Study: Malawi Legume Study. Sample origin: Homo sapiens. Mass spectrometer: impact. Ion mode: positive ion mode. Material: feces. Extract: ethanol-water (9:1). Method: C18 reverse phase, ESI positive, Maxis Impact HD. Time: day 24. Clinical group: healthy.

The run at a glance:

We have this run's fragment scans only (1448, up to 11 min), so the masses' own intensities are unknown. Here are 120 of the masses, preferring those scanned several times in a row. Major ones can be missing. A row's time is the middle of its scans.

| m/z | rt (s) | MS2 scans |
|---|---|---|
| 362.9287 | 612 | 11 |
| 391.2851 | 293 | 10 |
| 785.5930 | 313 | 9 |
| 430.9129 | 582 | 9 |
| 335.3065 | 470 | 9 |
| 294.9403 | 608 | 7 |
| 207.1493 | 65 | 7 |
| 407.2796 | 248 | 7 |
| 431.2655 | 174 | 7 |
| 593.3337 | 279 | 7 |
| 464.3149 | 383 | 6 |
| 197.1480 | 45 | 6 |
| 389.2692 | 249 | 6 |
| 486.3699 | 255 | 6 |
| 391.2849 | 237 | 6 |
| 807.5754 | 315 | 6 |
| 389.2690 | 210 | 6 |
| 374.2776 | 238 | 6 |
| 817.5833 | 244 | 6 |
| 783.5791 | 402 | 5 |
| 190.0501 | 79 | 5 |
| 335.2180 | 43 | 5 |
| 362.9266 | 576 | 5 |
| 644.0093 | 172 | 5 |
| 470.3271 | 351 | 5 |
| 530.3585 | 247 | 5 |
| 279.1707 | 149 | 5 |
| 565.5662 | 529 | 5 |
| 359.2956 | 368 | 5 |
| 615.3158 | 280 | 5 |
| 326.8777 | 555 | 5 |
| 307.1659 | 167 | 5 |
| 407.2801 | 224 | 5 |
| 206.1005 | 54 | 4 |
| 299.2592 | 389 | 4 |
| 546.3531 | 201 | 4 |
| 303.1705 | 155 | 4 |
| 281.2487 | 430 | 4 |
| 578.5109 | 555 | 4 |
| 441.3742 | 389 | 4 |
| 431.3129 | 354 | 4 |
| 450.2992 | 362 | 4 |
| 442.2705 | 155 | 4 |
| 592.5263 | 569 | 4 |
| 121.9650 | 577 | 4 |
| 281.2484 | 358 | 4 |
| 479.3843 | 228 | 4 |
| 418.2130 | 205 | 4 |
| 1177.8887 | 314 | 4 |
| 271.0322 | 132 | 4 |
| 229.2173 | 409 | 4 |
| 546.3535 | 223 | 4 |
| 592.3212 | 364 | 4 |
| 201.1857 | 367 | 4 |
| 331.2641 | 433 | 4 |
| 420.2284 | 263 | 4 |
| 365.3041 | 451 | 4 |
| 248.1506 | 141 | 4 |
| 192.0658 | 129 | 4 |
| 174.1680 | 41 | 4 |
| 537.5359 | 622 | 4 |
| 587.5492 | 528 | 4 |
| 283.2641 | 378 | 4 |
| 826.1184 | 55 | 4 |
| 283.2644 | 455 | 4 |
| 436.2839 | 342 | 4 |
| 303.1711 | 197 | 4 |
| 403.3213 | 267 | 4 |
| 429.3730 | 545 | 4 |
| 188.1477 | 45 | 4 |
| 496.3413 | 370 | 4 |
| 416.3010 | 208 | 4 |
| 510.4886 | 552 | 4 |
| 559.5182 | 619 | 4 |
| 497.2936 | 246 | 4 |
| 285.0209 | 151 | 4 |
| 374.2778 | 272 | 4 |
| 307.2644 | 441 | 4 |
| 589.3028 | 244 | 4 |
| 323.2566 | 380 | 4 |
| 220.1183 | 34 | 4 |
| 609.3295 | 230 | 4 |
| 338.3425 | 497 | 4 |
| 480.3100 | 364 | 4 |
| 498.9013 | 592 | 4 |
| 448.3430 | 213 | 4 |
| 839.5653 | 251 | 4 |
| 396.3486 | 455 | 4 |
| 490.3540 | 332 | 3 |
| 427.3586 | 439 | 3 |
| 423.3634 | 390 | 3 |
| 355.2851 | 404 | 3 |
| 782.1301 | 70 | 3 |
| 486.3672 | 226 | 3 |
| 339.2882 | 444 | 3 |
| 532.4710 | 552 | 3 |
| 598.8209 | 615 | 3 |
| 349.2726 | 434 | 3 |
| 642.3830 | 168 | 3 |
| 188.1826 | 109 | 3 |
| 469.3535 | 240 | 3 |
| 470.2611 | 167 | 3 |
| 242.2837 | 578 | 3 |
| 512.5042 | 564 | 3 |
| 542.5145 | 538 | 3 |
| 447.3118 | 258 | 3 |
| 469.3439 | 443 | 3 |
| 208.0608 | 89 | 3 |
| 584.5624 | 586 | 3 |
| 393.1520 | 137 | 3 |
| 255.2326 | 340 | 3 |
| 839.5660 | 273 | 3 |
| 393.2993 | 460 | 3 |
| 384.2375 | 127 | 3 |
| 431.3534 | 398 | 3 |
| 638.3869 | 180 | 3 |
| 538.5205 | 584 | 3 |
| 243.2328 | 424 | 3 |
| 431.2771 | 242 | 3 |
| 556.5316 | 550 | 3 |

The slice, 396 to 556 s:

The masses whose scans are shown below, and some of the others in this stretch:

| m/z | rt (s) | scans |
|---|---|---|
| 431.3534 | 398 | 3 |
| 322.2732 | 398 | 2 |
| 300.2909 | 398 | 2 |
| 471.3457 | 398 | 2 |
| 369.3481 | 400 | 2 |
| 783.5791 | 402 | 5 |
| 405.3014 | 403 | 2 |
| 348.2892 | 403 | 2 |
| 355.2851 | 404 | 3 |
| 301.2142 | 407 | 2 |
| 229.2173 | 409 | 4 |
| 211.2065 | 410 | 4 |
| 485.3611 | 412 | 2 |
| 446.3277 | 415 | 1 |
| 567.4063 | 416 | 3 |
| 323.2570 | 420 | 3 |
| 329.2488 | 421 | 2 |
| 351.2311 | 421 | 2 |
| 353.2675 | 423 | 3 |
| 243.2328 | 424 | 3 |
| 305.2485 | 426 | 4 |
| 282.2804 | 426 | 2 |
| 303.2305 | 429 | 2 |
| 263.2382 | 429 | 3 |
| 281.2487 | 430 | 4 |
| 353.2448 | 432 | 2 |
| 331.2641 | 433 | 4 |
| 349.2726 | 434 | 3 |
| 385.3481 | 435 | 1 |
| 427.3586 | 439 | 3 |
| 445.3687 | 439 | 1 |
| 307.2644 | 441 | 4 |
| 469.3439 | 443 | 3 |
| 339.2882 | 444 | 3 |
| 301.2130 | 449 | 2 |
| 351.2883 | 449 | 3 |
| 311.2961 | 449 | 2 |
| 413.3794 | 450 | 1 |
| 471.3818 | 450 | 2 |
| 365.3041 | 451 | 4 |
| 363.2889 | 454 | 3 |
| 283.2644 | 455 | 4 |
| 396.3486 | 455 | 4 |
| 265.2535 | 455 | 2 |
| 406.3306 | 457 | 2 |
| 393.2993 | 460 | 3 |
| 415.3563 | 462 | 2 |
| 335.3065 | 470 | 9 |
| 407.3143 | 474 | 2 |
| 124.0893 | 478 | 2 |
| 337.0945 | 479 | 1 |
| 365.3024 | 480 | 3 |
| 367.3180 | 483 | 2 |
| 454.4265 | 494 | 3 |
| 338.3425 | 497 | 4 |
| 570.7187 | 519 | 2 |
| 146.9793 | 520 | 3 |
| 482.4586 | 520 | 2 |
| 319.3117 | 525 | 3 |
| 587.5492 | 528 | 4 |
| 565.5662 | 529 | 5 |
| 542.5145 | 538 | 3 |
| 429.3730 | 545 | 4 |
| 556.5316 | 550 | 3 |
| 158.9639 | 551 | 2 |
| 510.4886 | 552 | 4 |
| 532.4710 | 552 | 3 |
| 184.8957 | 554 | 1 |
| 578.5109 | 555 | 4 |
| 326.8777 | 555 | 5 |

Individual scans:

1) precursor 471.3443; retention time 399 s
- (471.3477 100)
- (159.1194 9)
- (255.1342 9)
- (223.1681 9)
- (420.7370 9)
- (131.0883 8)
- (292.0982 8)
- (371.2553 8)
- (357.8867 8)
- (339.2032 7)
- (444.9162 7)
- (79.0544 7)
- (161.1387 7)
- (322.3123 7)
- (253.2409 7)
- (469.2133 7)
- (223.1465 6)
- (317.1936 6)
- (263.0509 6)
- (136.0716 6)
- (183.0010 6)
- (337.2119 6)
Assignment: Best ion formula, uncertain: C30H47O4+. This scan alone may not settle the call.

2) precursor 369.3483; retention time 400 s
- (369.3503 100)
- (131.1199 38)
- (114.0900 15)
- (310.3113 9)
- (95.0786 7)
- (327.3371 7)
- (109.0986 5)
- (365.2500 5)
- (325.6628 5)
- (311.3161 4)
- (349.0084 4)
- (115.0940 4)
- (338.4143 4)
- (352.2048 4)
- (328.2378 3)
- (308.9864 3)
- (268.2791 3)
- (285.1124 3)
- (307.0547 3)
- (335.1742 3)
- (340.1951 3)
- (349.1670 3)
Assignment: Best ion formula, uncertain: C22H45N2O2+.

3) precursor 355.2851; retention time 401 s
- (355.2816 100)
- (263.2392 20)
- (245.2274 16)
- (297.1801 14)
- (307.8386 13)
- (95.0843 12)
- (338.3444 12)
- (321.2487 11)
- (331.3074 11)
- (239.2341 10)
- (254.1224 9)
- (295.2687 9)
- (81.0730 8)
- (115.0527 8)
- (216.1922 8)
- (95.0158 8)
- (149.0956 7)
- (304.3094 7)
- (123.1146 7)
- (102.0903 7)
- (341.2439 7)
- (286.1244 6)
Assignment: Best ion formula, uncertain: C21H39O4+.

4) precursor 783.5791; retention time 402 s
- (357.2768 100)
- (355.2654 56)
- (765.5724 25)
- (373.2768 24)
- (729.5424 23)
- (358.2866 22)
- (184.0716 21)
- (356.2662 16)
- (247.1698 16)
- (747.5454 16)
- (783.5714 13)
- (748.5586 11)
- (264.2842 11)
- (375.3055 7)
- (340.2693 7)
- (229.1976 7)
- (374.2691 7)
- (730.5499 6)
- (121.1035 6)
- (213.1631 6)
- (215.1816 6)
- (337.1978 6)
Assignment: [M+H]+ of C48H78O8; a weak lead is CC(CCC(=O)O)C1CCC2C3C(O)CC4CC(OC(=O)CCC(C)C5CCC6C7C(O)CC8CC(O)CCC8(C)C7CC(O)C56C)CCC4(C)C3CCC12C or something close to it. Estimated probability 0.51. Class: Steroids and steroid derivatives.
Ranked candidates for C48H78O8 [M+H]+:
  CC(CCC(=O)O)C1CCC2C3C(O)CC4CC(OC(=O)CCC(C)C5CCC6C7C(O)CC8CC(O)CCC8(C)C7CC(O)C56C)CCC4(C)C3CCC12C 24%
  CC(CCC(=O)OC(=O)CCC(C)C1CCC2C3C(O)CC4CC(O)CCC4(C)C3CC(O)C12C)C1CCC2C3C(O)CC4CC(O)CCC4(C)C3CCC12C 14%
  CC(CCC(=O)OC1CCC2(C)C(C1)CC(O)C1C2CC(O)C2(C)C(C(C)CCC(=O)O)CCC12)C1CCC2C3CCC4CC(O)CCC4(C)C3CC(O)C12C 14%
  CC(CCC(=O)OC1CCC2(C)C(C1)CC(O)C1C2CC(O)C2(C)C(C(C)CCC(=O)O)CCC12)C1CCC2C3C(O)CC4CC(O)CCC4(C)C3CCC12C 9%
  not listed 39%
Assigned peaks:
  783.5714 C48H79O8+ (precursor)
  765.5724 C48H77O7+ (loss of H2O)
  748.5586 C48H76O6+•
  729.5424 C48H73O5+ (loss of 3 H2O)
  375.3055 C28H39+
  373.2768 C24H37O3+
  358.2866 C24H38O2+•
  357.2768 C24H37O2+
  355.2654 C24H35O2+
  337.1978 C26H25+
  247.1698 C16H23O2+
  213.1631 C16H21+

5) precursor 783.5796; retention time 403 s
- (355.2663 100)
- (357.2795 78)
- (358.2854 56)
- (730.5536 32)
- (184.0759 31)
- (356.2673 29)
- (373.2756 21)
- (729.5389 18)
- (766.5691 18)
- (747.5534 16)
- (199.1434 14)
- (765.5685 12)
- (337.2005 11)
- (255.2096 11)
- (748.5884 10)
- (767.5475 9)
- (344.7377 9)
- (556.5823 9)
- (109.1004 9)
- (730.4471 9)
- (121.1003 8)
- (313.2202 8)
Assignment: Neutral losses: H2O to 765.5685.

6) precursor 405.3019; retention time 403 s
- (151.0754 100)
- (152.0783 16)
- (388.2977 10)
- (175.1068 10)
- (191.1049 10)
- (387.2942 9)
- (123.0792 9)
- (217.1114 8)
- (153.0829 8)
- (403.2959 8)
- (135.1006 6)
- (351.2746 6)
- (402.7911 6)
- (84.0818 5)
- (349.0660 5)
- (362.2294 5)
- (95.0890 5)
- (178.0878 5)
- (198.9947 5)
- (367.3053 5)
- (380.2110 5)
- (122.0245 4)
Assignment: [M+H]+ of C25H40O4; a weak lead is 11'-Carboxy-gamma-chromanol, Cc1c(O)cc2c(c1C)OC(C)(CCCC(C)CCCC(C)CCC(=O)O)CC2 or something close to it. Estimated probability 0.68.
Assigned peaks:
  388.2977 C25H40O3+•
  151.0754 C9H11O2+
  135.1006 C6H15O3+

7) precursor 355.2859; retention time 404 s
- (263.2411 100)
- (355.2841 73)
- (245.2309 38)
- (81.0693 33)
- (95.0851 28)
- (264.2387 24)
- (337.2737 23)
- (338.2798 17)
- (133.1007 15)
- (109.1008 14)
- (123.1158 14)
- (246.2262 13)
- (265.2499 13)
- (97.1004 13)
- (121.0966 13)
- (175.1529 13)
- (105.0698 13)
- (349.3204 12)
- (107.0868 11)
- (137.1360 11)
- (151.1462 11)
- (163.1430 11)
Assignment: The ion is C21H39O4+. This scan alone may not settle the call. Some main peaks are unassigned, so the spectrum may be mixed.

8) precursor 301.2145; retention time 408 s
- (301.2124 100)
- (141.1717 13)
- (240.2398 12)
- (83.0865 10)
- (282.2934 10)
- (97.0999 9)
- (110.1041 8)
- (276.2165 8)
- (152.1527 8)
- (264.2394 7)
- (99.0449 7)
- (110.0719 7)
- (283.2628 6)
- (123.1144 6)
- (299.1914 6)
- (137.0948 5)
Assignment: The ion is C18H30NaO2+. Another ion of the same compound would help confirm this.

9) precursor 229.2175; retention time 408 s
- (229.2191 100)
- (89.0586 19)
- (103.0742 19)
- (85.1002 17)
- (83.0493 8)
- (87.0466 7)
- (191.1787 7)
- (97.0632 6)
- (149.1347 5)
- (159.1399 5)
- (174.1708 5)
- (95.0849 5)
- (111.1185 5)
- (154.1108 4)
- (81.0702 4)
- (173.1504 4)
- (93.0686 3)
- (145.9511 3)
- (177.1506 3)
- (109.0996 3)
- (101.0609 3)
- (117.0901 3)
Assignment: By mass alone: 101.0609 C5H9O2+.

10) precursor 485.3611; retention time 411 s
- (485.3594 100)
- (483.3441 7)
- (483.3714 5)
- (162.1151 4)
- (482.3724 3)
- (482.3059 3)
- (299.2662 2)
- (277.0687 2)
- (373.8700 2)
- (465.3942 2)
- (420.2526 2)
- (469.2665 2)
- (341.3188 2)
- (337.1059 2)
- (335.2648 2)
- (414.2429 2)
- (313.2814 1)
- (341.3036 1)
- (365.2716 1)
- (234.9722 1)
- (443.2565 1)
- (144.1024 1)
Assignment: Best ion formula, uncertain: C31H49O4+. This scan alone may not settle the call.

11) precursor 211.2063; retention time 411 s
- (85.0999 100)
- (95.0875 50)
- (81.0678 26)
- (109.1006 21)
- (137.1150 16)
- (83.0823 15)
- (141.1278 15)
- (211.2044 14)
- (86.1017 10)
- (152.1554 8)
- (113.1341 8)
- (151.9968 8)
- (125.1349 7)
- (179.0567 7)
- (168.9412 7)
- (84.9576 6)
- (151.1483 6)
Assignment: C14H27O+; most likely C14H26O as [M+H]+. No structure assigned.

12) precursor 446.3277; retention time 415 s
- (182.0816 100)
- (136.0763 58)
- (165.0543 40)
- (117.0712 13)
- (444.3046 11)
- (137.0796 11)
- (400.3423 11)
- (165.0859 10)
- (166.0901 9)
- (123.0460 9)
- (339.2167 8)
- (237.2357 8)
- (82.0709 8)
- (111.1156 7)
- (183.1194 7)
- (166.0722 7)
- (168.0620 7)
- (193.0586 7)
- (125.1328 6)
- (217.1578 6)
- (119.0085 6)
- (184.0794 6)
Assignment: The ion is C27H44NO4+. Estimated probability 1.00. Class: Carboxylic acids and derivatives.
Assigned peaks:
  217.1578 C15H21O+
  182.0816 C9H12NO3+
  165.0543 C9H9O3+
  136.0763 C8H10NO+
  125.1328 C9H17+

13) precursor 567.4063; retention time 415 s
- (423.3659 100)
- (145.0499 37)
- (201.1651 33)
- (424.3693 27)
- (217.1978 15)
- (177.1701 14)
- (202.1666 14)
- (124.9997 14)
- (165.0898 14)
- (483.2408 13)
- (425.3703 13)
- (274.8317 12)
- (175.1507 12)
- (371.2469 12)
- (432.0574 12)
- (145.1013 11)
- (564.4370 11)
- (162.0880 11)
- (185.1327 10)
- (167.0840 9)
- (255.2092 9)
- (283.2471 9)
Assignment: Best ion formula, uncertain: C36H55O5+.

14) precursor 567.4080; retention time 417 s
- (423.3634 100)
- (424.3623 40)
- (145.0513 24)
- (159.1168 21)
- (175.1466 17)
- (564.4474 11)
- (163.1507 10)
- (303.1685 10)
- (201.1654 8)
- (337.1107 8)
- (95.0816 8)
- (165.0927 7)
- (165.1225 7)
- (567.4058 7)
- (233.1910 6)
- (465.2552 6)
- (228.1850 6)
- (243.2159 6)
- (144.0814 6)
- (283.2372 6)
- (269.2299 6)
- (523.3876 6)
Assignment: The ion is C36H55O5+. This scan alone may not settle the call. Estimated probability 0.96.
Ranked candidates:
  Bevirimat, C=C(C)C1CCC2(C(=O)O)CCC3(C)C(CCC4C5(C)CCC(OC(=O)CC(C)(C)C(=O)O)C(C)(C)C5CCC43C)C12 as [M+H-H2O]+ 6%
  CC(C)C(O)CCC(C)C1CCC2C3C(OC(=O)c4ccccc4)CC4CC5(CCC4(C)C3CCC12C)OCCO5 as [M+H]+ 5%
  not listed 89%
Assigned peaks:
  567.4058 C36H55O5+ (precursor)
  423.3634 C30H47O+
  233.1910 C16H25O+
  201.1654 C15H21+
  159.1168 C12H15+

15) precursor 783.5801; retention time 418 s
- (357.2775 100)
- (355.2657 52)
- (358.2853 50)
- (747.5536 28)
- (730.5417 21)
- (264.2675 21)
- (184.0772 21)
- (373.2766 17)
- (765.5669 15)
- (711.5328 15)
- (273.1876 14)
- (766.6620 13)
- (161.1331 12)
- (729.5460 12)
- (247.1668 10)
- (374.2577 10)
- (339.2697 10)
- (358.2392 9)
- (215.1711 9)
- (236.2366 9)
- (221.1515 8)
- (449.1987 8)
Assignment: [M+H]+ of C48H78O8; a weak lead is CC(CCC(=O)O)C1CCC2C3C(O)CC4CC(OC(=O)CCC(C)C5CCC6C7C(O)CC8CC(O)CCC8(C)C7CC(O)C56C)CCC4(C)C3CCC12C or something close to it. Estimated probability 0.51. Class: Steroids and steroid derivatives.
Ranked candidates for C48H78O8 [M+H]+:
  CC(CCC(=O)O)C1CCC2C3C(O)CC4CC(OC(=O)CCC(C)C5CCC6C7C(O)CC8CC(O)CCC8(C)C7CC(O)C56C)CCC4(C)C3CCC12C 30%
  CC(CCC(=O)OC(=O)CCC(C)C1CCC2C3C(O)CC4CC(O)CCC4(C)C3CC(O)C12C)C1CCC2C3C(O)CC4CC(O)CCC4(C)C3CCC12C 19%
  CC(CCC(=O)OC1CCC2(C)C(C1)CC(O)C1C2CC(O)C2(C)C(C(C)CCC(=O)O)CCC12)C1CCC2C3C(O)CC4CC(O)CCC4(C)C3CCC12C 11%
  CC(CCC(=O)OC1CCC2(C)C(C1)CC(O)C1C2CC(O)C2(C)C(C(C)CCC(=O)O)CCC12)C1CCC2C3CCC4CC(O)CCC4(C)C3CC(O)C12C 10%
  not listed 30%
Assigned peaks:
  765.5669 C48H77O7+ (loss of H2O)
  747.5536 C48H75O6+ (loss of 2 H2O)
  730.5417 C44H74O8+•
  729.5460 C48H73O5+ (loss of 3 H2O)
  711.5328 C48H71O4+
  373.2766 C24H37O3+
  358.2853 C24H38O2+•
  357.2775 C24H37O2+
  355.2657 C24H35O2+
  339.2697 C24H35O+
  161.1331 C12H17+

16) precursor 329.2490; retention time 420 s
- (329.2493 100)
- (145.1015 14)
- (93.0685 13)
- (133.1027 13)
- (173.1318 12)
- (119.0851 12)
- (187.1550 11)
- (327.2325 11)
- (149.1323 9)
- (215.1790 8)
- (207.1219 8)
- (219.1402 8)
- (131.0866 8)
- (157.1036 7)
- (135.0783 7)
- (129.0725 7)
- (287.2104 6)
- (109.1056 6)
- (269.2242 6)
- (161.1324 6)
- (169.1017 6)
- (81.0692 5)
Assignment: The ion is C22H33O2+.

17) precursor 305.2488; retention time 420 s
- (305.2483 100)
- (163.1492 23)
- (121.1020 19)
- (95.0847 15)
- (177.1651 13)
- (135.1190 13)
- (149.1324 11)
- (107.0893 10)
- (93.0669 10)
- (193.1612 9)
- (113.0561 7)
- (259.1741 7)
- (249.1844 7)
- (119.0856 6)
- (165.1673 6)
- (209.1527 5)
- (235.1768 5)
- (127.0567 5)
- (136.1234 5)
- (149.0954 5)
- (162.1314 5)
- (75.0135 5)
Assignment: The ion is C20H33O2+.

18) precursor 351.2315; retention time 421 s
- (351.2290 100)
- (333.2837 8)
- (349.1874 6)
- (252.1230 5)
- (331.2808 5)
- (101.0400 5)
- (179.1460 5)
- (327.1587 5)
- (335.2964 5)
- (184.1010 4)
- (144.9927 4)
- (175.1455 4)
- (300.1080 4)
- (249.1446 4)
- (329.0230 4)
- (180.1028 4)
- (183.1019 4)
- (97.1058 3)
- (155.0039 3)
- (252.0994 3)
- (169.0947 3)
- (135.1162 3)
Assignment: The ion is C22H32NaO2+. Another ion of the same compound would help confirm this.

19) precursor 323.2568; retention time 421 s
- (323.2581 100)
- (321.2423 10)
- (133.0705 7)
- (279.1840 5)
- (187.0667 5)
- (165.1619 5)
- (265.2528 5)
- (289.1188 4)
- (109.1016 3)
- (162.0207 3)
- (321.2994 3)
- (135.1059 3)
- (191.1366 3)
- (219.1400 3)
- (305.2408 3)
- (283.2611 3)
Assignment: The ion is C20H35O3+. This scan alone may not settle the call.

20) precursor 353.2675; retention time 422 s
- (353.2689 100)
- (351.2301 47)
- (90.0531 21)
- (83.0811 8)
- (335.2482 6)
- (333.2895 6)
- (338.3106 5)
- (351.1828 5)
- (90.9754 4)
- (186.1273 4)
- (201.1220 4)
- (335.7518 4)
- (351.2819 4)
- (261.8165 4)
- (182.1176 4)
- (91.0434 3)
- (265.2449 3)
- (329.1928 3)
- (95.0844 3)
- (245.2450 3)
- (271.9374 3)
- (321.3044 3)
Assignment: Best ion formula, uncertain: C21H37O4+. This scan alone may not settle the call.

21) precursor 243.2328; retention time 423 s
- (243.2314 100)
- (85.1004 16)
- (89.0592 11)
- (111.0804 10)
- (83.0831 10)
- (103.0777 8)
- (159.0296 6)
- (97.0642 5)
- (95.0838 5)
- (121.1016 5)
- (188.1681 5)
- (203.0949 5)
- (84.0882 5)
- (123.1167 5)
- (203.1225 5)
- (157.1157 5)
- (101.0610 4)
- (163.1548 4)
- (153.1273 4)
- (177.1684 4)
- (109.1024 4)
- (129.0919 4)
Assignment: C15H31O2+; most likely C15H30O2 as [M+H]+. No structure assigned.

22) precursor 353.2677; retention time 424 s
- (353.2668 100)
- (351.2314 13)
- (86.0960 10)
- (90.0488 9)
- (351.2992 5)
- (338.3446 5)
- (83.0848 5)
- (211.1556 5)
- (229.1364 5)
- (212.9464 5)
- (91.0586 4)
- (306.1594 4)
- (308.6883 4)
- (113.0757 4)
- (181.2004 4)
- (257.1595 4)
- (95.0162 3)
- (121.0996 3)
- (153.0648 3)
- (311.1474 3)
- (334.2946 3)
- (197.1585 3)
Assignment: By mass alone: 86.0960 C5H12N+, 83.0848 C6H11+. Commonly read as 86.0960 (leucine or isoleucine immonium), though other structures fit.

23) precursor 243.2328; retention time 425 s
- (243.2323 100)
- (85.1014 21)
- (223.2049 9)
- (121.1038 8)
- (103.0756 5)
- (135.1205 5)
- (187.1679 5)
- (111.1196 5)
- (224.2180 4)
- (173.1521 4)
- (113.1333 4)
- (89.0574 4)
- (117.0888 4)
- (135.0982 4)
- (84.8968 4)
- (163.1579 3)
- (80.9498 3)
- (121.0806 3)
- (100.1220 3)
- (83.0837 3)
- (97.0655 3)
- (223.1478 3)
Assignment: C15H31O2+; most likely C15H30O2 as [M+H]+. No structure assigned.

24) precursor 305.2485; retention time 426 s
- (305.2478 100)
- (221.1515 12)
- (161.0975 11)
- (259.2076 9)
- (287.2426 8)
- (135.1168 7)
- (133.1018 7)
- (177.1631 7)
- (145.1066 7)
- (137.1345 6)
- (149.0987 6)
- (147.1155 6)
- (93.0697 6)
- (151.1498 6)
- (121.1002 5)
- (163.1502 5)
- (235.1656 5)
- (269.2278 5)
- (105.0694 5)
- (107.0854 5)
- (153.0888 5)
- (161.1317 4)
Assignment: The ion is C20H33O2+.

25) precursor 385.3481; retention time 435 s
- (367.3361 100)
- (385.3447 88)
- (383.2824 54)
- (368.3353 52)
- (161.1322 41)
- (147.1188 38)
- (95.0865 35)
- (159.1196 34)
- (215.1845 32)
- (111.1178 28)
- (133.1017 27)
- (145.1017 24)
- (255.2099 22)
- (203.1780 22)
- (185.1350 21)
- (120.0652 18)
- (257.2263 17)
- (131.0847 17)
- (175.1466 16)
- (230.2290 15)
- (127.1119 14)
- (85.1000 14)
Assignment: The ion is C27H45O+.

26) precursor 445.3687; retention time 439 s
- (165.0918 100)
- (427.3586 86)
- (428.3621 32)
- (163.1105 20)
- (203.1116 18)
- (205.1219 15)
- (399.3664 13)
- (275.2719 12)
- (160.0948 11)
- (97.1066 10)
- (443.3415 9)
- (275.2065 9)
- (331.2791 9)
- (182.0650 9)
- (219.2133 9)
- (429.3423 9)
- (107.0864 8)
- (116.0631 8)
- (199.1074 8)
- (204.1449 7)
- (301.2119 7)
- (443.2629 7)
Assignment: The ion is C29H49O3+. Estimated probability 0.96. Class: Prenol lipids.
Assigned peaks:
  427.3586 C29H47O2+ (loss of H2O)
  275.2719 C20H35+
  205.1219 C13H17O2+
  165.0918 C10H13O2+
  107.0864 C8H11+

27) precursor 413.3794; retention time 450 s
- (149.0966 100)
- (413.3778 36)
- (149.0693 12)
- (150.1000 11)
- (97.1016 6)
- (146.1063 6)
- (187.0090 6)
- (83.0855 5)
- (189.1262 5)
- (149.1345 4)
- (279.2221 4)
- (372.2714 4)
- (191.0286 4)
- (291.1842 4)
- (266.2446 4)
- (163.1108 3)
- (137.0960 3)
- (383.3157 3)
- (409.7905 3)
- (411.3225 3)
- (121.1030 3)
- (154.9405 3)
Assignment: Best ion formula, uncertain: C29H49O+. Estimated probability 0.57.
Assigned peaks:
  413.3778 C29H49O+ (precursor)
  189.1262 C13H17O+
  149.0966 C10H13O+
  97.1016 C7H13+
  83.0855 C6H11+

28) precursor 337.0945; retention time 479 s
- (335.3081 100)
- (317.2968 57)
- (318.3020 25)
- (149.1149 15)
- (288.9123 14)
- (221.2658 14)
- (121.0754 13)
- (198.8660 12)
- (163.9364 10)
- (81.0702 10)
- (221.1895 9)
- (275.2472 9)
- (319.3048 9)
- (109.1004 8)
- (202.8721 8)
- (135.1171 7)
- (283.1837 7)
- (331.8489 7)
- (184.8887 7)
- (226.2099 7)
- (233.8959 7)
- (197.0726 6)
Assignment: By mass alone: 135.1171 C10H15+, 81.0702 C6H9+.

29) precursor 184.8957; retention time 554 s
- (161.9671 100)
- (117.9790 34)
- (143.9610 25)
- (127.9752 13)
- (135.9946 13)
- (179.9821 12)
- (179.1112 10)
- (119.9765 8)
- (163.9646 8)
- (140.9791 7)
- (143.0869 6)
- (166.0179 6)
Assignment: Best ion formula, uncertain: C5Cl2KO+. Some main peaks are unassigned, so the spectrum may be mixed.

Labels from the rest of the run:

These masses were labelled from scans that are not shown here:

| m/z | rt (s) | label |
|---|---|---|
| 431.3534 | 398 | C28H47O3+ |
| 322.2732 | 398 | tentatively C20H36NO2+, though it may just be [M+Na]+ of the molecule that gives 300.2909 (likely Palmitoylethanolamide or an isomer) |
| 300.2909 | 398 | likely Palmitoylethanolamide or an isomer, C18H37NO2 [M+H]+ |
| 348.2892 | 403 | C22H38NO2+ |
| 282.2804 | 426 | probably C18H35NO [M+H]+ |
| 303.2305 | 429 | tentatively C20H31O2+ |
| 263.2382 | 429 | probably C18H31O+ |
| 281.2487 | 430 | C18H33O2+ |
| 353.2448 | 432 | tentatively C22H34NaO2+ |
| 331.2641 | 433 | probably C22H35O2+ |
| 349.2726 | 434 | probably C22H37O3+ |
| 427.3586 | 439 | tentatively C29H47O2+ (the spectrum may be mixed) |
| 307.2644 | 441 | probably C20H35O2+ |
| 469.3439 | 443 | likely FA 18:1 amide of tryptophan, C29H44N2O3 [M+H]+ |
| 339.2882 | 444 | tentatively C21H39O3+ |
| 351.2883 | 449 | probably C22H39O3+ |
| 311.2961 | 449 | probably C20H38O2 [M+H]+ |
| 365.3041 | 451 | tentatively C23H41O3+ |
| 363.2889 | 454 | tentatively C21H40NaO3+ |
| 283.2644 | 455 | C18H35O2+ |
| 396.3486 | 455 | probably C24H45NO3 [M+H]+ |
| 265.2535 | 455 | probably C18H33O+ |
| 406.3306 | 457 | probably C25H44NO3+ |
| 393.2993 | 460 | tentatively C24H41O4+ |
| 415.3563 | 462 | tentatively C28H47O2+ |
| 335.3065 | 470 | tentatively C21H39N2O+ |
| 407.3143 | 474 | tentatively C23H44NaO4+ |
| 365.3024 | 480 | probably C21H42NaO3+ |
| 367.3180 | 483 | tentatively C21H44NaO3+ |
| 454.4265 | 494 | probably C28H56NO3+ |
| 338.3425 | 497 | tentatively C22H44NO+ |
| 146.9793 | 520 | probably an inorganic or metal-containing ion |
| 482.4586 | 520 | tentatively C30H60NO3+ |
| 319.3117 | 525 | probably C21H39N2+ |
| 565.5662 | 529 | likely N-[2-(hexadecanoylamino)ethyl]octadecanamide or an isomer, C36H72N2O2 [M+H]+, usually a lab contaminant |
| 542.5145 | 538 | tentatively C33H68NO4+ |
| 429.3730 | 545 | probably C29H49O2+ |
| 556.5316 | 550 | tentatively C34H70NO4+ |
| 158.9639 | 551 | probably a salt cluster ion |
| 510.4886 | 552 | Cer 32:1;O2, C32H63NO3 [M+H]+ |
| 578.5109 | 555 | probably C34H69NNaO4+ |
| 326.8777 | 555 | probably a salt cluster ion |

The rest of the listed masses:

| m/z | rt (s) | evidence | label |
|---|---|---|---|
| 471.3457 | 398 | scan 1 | tentatively C30H47O4+ |
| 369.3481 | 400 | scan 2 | tentatively C22H45N2O2+ |
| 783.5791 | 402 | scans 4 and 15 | tentatively CC(CCC(=O)O)C1CCC2C3C(O)CC4CC(OC(=O)CCC(C)C5CCC6C7C(O)CC8CC(O)CCC8(C)C7CC(O)C56C)CCC4(C)C3CCC12C or an isomer, C48H78O8 [M+H]+ |
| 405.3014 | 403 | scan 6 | tentatively 11'-Carboxy-gamma-chromanol or an isomer, C25H40O4 [M+H]+ |
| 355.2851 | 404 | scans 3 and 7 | tentatively C21H39O4+ |
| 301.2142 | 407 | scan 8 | probably C18H30NaO2+ |
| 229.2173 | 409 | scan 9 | not assigned |
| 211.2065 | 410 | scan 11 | probably C14H26O [M+H]+ |
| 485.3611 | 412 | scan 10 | tentatively C31H49O4+ |
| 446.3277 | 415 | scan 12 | C27H44NO4+ |
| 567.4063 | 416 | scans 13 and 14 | tentatively C36H55O5+ |
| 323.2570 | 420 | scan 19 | probably C20H35O3+ |
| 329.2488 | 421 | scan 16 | probably C22H33O2+ |
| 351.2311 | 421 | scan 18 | probably C22H32NaO2+ |
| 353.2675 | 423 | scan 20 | tentatively C21H37O4+ |
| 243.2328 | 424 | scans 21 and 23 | probably C15H30O2 [M+H]+ |
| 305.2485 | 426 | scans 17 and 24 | probably C20H33O2+ |
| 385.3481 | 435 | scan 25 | probably C27H45O+ |
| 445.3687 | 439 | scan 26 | C29H49O3+ |
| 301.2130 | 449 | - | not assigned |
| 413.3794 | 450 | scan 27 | tentatively C29H49O+ |
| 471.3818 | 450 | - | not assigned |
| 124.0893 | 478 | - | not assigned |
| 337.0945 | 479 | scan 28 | not assigned |
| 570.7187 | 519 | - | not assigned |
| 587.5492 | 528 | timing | probably [M+Na]+ of the molecule that gives 565.5662 (likely N-[2-(hexadecanoylamino)ethyl]octadecanamide or an isomer), usually a lab contaminant |
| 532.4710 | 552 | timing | probably [M+Na]+ of the molecule that gives 510.4886 (Cer 32:1;O2) |
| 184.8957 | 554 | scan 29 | tentatively C5Cl2KO+ (the spectrum may be mixed) |

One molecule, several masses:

- At 529 s, 2 masses probably come from one molecule, likely N-[2-(hexadecanoylamino)ethyl]octadecanamide or an isomer (C36H72N2O2), usually a lab contaminant: 565.5662 [M+H]+ and 587.5492 [M+Na]+.
- At 552 s, 2 masses probably come from one molecule, Cer 32:1;O2 (C32H63NO3): 510.4886 [M+H]+ and 532.4710 [M+Na]+.